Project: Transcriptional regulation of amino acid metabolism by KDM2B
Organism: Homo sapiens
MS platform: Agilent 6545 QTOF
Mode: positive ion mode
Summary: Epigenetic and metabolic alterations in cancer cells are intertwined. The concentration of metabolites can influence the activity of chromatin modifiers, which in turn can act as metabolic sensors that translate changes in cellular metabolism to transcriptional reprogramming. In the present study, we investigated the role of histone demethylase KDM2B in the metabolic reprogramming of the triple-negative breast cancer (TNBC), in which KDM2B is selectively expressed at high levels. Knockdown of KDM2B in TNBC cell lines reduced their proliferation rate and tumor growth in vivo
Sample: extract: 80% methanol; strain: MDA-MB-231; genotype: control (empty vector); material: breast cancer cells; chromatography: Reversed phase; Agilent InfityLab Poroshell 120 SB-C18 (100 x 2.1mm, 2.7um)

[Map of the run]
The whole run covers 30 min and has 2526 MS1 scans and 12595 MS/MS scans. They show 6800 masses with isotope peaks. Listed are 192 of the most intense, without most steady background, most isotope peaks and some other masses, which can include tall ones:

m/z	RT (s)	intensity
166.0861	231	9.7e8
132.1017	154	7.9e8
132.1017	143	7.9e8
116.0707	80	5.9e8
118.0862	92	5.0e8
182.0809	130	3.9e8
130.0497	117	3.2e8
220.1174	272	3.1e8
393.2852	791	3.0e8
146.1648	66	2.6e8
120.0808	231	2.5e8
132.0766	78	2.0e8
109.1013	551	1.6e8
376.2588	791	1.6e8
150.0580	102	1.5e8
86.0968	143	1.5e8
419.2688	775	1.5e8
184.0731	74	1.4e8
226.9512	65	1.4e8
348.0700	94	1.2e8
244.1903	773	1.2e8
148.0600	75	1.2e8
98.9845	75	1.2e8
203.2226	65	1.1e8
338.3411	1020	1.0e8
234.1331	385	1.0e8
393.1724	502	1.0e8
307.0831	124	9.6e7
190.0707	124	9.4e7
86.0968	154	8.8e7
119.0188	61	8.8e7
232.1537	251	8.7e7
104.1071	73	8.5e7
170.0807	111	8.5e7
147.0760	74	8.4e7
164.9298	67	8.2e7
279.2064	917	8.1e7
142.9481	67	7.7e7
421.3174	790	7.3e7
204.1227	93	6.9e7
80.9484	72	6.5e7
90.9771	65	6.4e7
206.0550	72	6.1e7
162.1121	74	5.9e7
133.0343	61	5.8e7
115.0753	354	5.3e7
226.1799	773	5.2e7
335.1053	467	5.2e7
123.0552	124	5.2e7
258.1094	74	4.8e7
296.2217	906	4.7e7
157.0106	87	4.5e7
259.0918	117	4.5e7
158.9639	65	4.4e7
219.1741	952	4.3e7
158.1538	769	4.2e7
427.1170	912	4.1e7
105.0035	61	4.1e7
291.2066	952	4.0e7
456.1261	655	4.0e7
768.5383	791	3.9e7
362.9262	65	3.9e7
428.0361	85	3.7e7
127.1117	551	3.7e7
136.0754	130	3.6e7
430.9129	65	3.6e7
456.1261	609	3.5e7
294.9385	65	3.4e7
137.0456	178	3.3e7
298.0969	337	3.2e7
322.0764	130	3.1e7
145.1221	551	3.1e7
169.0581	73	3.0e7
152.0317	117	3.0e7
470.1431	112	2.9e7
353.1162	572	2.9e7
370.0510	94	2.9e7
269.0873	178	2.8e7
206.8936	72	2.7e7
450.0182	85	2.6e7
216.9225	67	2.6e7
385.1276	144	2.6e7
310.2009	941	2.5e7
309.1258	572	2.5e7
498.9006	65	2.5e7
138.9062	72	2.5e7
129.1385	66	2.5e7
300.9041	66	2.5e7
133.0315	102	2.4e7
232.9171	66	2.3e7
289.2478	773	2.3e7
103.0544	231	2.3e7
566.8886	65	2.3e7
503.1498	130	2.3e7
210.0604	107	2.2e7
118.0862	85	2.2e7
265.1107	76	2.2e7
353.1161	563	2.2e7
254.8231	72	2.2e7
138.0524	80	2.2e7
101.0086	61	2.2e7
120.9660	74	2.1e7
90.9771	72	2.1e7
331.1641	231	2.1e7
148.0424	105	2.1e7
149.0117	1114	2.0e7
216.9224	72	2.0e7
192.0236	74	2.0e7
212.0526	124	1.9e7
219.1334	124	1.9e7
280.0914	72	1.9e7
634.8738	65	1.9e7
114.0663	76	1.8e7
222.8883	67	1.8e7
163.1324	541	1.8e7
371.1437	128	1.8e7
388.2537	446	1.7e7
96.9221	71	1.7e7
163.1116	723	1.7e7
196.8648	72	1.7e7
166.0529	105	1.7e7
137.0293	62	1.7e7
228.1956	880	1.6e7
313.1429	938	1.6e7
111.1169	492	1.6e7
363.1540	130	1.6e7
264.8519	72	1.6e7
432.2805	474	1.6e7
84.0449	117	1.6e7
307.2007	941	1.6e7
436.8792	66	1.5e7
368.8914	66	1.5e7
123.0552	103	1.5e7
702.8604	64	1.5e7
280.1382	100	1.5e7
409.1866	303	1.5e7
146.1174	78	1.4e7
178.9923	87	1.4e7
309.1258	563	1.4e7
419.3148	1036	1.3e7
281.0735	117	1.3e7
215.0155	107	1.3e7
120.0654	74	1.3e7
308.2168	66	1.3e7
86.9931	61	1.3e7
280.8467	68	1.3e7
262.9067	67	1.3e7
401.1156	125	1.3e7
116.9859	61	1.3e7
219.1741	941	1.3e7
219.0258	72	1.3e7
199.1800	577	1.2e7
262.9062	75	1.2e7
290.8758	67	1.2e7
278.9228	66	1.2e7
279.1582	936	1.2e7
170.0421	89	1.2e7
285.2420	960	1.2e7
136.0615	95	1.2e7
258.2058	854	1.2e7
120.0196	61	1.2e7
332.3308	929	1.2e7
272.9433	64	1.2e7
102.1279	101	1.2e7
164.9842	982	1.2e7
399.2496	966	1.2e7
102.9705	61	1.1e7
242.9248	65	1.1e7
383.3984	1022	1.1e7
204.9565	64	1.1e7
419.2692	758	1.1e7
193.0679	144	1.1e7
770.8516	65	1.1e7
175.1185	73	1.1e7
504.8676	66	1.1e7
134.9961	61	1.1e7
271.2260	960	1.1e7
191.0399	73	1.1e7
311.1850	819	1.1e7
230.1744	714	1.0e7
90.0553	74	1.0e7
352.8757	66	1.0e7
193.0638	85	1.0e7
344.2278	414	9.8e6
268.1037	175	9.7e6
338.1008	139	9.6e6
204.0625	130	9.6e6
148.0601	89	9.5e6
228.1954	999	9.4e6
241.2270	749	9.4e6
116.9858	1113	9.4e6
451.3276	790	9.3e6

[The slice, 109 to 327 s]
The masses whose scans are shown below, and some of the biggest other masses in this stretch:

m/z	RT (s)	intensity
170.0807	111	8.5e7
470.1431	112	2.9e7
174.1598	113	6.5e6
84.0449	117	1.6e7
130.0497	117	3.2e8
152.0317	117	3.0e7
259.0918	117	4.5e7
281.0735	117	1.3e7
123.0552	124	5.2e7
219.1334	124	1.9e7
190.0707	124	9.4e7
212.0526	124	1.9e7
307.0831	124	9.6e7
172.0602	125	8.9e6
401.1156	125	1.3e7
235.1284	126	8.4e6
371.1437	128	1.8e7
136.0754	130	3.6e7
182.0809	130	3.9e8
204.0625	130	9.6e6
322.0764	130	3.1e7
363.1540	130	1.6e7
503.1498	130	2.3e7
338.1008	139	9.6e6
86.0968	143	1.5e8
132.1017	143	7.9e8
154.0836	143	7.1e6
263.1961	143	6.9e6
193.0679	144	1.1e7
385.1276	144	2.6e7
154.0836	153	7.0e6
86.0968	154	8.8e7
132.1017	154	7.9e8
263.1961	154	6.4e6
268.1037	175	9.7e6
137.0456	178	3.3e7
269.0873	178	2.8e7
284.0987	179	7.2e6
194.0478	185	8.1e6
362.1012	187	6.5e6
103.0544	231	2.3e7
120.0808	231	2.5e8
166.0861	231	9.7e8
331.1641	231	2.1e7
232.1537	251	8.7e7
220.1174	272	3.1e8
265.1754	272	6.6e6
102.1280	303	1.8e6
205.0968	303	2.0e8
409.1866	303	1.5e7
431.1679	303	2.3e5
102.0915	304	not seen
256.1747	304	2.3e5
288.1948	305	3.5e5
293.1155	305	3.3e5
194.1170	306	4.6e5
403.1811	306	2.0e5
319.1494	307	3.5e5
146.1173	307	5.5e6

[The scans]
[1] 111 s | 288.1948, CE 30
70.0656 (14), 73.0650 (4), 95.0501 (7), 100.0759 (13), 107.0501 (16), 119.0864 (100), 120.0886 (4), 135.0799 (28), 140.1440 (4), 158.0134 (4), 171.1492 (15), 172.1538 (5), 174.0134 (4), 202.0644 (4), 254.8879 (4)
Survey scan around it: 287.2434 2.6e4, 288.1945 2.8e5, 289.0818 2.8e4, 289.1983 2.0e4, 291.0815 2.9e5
Ion C18H26NO2+, likely [M+NH4]+ of C18H22O2; structure open.

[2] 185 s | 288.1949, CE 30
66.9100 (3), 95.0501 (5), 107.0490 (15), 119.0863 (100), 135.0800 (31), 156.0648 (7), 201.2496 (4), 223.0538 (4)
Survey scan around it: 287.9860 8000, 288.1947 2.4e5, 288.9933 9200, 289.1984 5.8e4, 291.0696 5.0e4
Assigned product ions: 135.0800 C9H11O+, 119.0863 C9H11+, 107.0490 C7H7O+. Ion C18H26NO2+, likely [M+NH4]+ of C18H22O2; structure open.
Ranked candidates for C18H22O2 [M+NH4]+: Dicumyl peroxide, CC(C)(OOC(C)(C)c1ccccc1)c1ccccc1 (10%); not listed (90%)

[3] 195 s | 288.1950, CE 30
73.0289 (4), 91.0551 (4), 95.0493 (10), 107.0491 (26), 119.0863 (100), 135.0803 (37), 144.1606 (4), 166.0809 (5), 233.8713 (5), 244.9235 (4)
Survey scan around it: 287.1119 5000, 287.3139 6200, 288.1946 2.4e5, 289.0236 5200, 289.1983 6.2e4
Assigned ions: 135.0803 C9H11O+, 119.0863 C9H11+, 107.0491 C7H7O+, 95.0493 C6H7O+. Ion formula C18H26NO2+; adduct and structure open.

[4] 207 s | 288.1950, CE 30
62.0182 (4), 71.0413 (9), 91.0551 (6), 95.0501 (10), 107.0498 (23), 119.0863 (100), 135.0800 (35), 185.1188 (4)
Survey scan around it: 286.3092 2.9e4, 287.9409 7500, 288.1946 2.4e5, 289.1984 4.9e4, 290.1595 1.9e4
Fragment formulas: 135.0800 C9H11O+, 119.0863 C9H11+, 107.0498 C7H7O+. Ion C18H26NO2+, likely [M+NH4]+ of C18H22O2; structure open.
Ranked candidates for C18H22O2 [M+NH4]+: Dicumyl peroxide, CC(C)(OOC(C)(C)c1ccccc1)c1ccccc1 (10%); not listed (90%)

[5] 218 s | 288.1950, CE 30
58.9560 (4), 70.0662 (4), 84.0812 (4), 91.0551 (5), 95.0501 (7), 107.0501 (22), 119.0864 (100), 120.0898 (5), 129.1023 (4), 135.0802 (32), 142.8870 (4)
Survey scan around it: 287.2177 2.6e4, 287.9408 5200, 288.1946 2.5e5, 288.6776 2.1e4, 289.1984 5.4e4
Ion C18H26NO2+, likely [M+NH4]+ of C18H22O2; structure open.
Ranked candidates for C18H22O2 [M+NH4]+: Dicumyl peroxide, CC(C)(OOC(C)(C)c1ccccc1)c1ccccc1 (10%); not listed (90%)

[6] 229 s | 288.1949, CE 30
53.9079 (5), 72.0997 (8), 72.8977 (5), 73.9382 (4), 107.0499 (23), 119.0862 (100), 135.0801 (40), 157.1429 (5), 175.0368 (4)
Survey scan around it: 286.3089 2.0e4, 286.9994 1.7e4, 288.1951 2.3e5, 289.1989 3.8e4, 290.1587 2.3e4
Fragment formulas: 135.0801 C9H11O+, 119.0862 C9H11+, 107.0499 C7H7O+. Ion C18H26NO2+, likely [M+NH4]+ of C18H22O2; structure open.
Ranked candidates for C18H22O2 [M+NH4]+: Dicumyl peroxide, CC(C)(OOC(C)(C)c1ccccc1)c1ccccc1 (10%); not listed (90%)

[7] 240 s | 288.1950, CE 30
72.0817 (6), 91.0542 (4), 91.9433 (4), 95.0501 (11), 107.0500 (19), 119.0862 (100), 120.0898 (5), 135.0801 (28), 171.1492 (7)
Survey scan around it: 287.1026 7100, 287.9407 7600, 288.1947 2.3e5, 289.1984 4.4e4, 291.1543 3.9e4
Ion C18H26NO2+, likely [M+NH4]+ of C18H22O2; structure open.
Ranked candidates for C18H22O2 [M+NH4]+: Dicumyl peroxide, CC(C)(OOC(C)(C)c1ccccc1)c1ccccc1 (10%); not listed (90%)

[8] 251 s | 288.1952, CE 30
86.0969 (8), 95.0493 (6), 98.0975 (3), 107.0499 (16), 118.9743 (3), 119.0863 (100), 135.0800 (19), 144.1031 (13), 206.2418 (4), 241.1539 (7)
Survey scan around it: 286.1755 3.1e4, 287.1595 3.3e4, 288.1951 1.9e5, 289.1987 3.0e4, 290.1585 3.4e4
Peaks explained: 135.0800 C9H11O+, 119.0863 C9H11+, 107.0499 C7H7O+. Ion C18H26NO2+, likely [M+NH4]+ of C18H22O2; structure open.
Ranked candidates for C18H22O2 [M+NH4]+: Dicumyl peroxide, CC(C)(OOC(C)(C)c1ccccc1)c1ccccc1 (10%); not listed (90%)

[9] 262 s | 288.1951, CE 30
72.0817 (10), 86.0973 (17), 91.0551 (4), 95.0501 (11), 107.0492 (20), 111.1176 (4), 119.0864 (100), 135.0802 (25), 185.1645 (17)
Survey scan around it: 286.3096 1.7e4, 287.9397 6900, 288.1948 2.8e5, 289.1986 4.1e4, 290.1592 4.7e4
Ion C18H26NO2+, likely [M+NH4]+ of C18H22O2; structure open.
Ranked candidates for C18H22O2 [M+NH4]+: Dicumyl peroxide, CC(C)(OOC(C)(C)c1ccccc1)c1ccccc1 (10%); not listed (90%)

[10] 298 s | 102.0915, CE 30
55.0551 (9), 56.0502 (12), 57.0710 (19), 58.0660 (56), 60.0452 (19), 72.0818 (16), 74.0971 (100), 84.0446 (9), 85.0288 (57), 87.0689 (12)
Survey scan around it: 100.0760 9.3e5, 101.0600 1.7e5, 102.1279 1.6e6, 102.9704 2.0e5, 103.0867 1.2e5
Ion formula C5H12NO+; adduct and structure open.

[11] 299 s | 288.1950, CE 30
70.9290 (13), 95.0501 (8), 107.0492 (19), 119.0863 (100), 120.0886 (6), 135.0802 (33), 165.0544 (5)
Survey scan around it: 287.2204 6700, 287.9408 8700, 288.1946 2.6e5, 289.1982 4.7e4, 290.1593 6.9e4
Ion C18H26NO2+, likely [M+NH4]+ of C18H22O2; structure open.
Ranked candidates for C18H22O2 [M+NH4]+: Dicumyl peroxide, CC(C)(OOC(C)(C)c1ccccc1)c1ccccc1 (10%); not listed (90%)

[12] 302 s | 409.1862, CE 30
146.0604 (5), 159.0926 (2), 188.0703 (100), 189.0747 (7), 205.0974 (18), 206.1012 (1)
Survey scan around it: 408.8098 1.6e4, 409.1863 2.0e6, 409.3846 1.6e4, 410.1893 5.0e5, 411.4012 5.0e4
Ion formula C22H25N4O4+; adduct and structure open.

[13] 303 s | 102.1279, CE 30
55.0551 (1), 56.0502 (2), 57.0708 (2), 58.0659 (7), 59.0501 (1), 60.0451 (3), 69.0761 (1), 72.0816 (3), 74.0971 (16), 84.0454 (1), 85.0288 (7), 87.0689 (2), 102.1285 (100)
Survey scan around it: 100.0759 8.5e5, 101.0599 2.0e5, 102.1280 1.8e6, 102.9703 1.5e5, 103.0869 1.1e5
Ion C6H16N+, likely [M+H]+ of C6H15N; structure open. Class: Organonitrogen compounds.
Ranked candidates for C6H15N [M+H]+: Triethylamine, CCN(CC)CC (52%); hexylamine, CCCCCCN (5%); not listed (43%)

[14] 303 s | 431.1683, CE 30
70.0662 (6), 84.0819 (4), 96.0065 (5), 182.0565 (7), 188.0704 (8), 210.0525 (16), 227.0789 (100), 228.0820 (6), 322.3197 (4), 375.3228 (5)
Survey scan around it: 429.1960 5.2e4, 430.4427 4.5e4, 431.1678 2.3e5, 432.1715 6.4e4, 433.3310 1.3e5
Peaks explained: 188.0704 C11H10NO2+, 182.0565 C7H8N3O3+. Ion formula C22H24N4NaO4+; adduct and structure open.

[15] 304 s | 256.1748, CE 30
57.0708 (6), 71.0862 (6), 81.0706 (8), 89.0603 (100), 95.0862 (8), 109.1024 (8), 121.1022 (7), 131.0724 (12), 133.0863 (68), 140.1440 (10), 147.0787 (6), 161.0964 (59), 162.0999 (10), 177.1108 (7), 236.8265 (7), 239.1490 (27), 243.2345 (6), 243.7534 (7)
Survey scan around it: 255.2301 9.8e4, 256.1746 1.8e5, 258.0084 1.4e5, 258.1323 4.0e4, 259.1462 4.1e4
Tentatively pentaethylene glycol, OCCOCCOCCOCCOCCO (C10H22O6, [M+NH4]+). Class: Organooxygen compounds.
Ranked candidates for C10H22O6 [M+NH4]+: pentaethylene glycol, OCCOCCOCCOCCOCCO (65%); not listed (35%)

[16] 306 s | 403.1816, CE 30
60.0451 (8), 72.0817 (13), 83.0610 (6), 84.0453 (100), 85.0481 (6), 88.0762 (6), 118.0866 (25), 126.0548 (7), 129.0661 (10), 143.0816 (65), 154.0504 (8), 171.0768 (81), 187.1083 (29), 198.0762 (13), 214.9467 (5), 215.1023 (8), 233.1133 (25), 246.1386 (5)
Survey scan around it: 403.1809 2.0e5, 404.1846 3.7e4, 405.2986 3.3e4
Ion C16H27N4O8+, likely [M+H]+ of C16H26N4O8; structure open.

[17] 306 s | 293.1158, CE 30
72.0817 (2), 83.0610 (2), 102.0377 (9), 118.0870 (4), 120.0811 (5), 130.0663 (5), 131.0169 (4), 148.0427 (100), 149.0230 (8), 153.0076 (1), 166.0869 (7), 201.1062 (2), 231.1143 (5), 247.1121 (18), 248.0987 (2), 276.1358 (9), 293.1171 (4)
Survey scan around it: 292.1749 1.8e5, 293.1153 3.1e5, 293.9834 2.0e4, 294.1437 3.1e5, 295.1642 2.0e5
Ion C11H21N2O5S+, likely [M+H]+ of C11H20N2O5S; structure open.

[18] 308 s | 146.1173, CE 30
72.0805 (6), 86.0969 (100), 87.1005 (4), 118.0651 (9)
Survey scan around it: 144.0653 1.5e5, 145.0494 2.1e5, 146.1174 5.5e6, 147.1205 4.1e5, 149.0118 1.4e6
Ion formula C7H16NO2+; adduct and structure open. Class: Carboxylic acids and derivatives.

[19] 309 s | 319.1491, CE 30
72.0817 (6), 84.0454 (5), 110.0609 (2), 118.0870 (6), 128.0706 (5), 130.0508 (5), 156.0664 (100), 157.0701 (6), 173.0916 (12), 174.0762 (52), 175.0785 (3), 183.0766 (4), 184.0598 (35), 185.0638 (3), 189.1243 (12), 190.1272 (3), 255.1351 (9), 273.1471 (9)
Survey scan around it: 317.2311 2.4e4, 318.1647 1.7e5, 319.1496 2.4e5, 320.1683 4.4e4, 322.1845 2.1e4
Ion C13H23N2O7+, likely [M+H]+ of C13H22N2O7; structure open.
Ranked candidates for C13H22N2O7 [M+H]+: CC(NC(CCC(=O)O)C(=O)O)C(=O)NC(C(=O)O)C(C)C (in silico) (16%); not listed (84%)

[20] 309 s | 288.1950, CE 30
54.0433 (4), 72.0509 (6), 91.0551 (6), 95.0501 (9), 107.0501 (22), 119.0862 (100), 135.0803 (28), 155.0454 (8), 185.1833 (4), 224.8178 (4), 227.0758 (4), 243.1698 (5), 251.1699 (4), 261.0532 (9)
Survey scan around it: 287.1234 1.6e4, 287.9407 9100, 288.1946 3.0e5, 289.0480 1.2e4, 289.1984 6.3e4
Ion C18H26NO2+, likely [M+NH4]+ of C18H22O2; structure open.
Ranked candidates for C18H22O2 [M+NH4]+: Dicumyl peroxide, CC(C)(OOC(C)(C)c1ccccc1)c1ccccc1 (10%); not listed (90%)

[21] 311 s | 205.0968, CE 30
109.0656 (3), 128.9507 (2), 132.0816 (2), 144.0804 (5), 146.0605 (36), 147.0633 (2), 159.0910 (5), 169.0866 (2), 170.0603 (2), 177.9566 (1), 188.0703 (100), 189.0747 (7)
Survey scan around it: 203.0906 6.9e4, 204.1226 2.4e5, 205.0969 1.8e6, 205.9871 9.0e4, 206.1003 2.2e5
C11H12N2O2, seen as [M+H]+. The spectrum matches Tryptophan, NC(Cc1c[nH]c2ccccc12)C(=O)O (MSI level 2). The spectrum does not separate it from O=C(O)CNCc1c[nH]c2ccccc12.

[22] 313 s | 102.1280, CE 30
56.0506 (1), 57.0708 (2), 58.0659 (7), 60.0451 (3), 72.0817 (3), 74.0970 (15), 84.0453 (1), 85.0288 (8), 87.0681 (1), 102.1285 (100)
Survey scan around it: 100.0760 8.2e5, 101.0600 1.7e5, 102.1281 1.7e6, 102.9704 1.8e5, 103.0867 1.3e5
Fragment formulas: 74.0970 C4H12N+, 72.0817 C4H10N+, 58.0659 C3H8N+, 57.0708 C4H9+. Ion C6H16N+, likely [M+H]+ of C6H15N; structure open. Class: Organonitrogen compounds.
Ranked candidates for C6H15N [M+H]+: Triethylamine, CCN(CC)CC (52%); hexylamine, CCCCCCN (5%); not listed (43%)

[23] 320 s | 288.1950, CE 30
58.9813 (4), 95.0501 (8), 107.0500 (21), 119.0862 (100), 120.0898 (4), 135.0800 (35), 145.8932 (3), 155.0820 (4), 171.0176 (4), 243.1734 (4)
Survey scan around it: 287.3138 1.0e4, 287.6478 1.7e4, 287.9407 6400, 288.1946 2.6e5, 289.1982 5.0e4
Peaks explained: 135.0800 C9H11O+, 119.0862 C9H11+, 107.0500 C7H7O+, 95.0501 C6H7O+. Ion C18H26NO2+, likely [M+NH4]+ of C18H22O2; structure open. Class: Benzene and substituted derivatives.
Ranked candidates for C18H22O2 [M+NH4]+: Dicumyl peroxide, CC(C)(OOC(C)(C)c1ccccc1)c1ccccc1 (10%); not listed (90%)

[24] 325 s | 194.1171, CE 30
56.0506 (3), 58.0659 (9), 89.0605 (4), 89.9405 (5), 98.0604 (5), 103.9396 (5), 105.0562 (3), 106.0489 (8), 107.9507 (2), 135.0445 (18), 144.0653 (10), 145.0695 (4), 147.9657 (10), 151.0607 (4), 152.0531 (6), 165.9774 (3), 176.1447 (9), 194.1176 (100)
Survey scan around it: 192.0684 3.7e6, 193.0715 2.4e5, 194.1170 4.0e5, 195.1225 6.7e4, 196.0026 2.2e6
Ion formula C11H16NO2+; adduct and structure open.

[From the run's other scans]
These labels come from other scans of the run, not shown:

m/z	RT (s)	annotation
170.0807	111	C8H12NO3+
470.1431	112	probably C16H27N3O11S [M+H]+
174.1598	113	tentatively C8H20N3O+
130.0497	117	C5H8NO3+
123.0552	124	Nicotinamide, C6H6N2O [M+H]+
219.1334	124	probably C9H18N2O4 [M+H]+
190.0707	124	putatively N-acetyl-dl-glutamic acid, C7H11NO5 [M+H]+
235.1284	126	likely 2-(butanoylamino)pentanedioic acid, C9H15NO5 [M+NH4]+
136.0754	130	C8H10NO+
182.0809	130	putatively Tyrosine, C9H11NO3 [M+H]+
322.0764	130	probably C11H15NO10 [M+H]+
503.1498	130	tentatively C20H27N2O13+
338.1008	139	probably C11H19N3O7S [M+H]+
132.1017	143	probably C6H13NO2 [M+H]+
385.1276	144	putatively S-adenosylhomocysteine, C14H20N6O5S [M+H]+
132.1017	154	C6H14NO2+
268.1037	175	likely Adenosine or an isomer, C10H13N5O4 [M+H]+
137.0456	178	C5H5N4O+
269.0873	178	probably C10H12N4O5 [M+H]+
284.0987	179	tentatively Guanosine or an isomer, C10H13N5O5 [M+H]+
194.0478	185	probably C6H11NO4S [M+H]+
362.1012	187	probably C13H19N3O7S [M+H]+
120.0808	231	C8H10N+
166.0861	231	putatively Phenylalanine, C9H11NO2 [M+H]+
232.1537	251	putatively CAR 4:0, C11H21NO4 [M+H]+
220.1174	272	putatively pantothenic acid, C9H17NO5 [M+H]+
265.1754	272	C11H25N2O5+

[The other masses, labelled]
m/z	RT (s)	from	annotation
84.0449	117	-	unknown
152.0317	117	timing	probably [M+Na]+ of the molecule that gives 130.0497 (C5H7NO3)
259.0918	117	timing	probably [2M+H]+ of the molecule that gives 130.0497 (C5H7NO3)
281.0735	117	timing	probably [2M+Na]+ of the molecule that gives 130.0497 (C5H7NO3)
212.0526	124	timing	probably [M+Na]+ of the molecule that gives 190.0707 (putatively N-acetyl-dl-glutamic acid)
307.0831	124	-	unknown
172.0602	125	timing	probably [M+H-H2O]+ of the molecule that gives 190.0707 (putatively N-acetyl-dl-glutamic acid)
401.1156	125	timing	probably [2M+Na]+ of the molecule that gives 190.0707 (putatively N-acetyl-dl-glutamic acid)
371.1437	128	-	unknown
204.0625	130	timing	probably [M+Na]+ of the molecule that gives 182.0809 (putatively Tyrosine)
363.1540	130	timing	probably [2M+H]+ of the molecule that gives 182.0809 (putatively Tyrosine)
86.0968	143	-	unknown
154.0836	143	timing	probably [M+Na]+ of the molecule that gives 132.1017 (C6H13NO2)
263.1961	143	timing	probably [2M+H]+ of the molecule that gives 132.1017 (C6H13NO2)
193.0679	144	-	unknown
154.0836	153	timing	probably [M+Na]+ of the molecule that gives 132.1017 (C6H13NO2)
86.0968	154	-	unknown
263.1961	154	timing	probably [2M+H]+ of the molecule that gives 132.1017 (C6H13NO2)
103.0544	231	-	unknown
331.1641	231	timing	probably [2M+H]+ of the molecule that gives 166.0861 (putatively Phenylalanine)
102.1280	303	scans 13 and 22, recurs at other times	probably C6H15N [M+H]+ (perhaps background, or a peak's tail)
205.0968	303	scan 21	putatively Tryptophan or an isomer, C11H12N2O2 [M+H]+
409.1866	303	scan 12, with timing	probably [2M+H]+ of the molecule that gives 205.0968 (putatively Tryptophan or an isomer)
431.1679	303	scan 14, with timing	probably [2M+Na]+ of the molecule that gives 205.0968 (putatively Tryptophan or an isomer)
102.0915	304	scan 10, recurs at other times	C5H12NO+ (not in the survey scan, so doubtful) (perhaps background, or a peak's tail)
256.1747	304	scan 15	tentatively pentaethylene glycol, C10H22O6 [M+NH4]+, usually a lab contaminant
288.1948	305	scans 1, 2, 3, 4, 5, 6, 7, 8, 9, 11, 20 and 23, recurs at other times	probably C18H22O2 [M+NH4]+ (perhaps background, or a peak's tail)
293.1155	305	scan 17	probably C11H20N2O5S [M+H]+
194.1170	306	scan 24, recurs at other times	probably C11H16NO2+ (perhaps background, or a peak's tail)
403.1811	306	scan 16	probably C16H26N4O8 [M+H]+
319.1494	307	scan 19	probably C13H22N2O7 [M+H]+
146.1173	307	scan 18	C7H16NO2+

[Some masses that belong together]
- At 117 s, 4 masses probably come from one molecule, C5H7NO3: 130.0497 [M+H]+, 152.0317 [M+Na]+, 259.0918 [2M+H]+ and 281.0735 [2M+Na]+.
- At 124 s, 4 masses probably come from one molecule, putatively N-acetyl-dl-glutamic acid (C7H11NO5): 190.0707 [M+H]+, 212.0526 [M+Na]+, 172.0602 [M+H-H2O]+ and 401.1156 [2M+Na]+.
- At 130 s, 3 masses probably come from one molecule, putatively Tyrosine (C9H11NO3): 182.0809 [M+H]+, 204.0625 [M+Na]+ and 363.1540 [2M+H]+.
- At 143 s, 3 masses probably come from one molecule, C6H13NO2: 132.1017 [M+H]+, 154.0836 [M+Na]+ and 263.1961 [2M+H]+.
- At 154 s, 3 masses probably come from one molecule, C6H13NO2: 132.1017 [M+H]+, 154.0836 [M+Na]+ and 263.1961 [2M+H]+.
- At 231 s, 2 masses probably come from one molecule, putatively Phenylalanine (C9H11NO2): 166.0861 [M+H]+ and 331.1641 [2M+H]+.
- At 303 s, 3 masses probably come from one molecule, putatively Tryptophan or an isomer (C11H12N2O2): 205.0968 [M+H]+, 409.1866 [2M+H]+ and 431.1679 [2M+Na]+.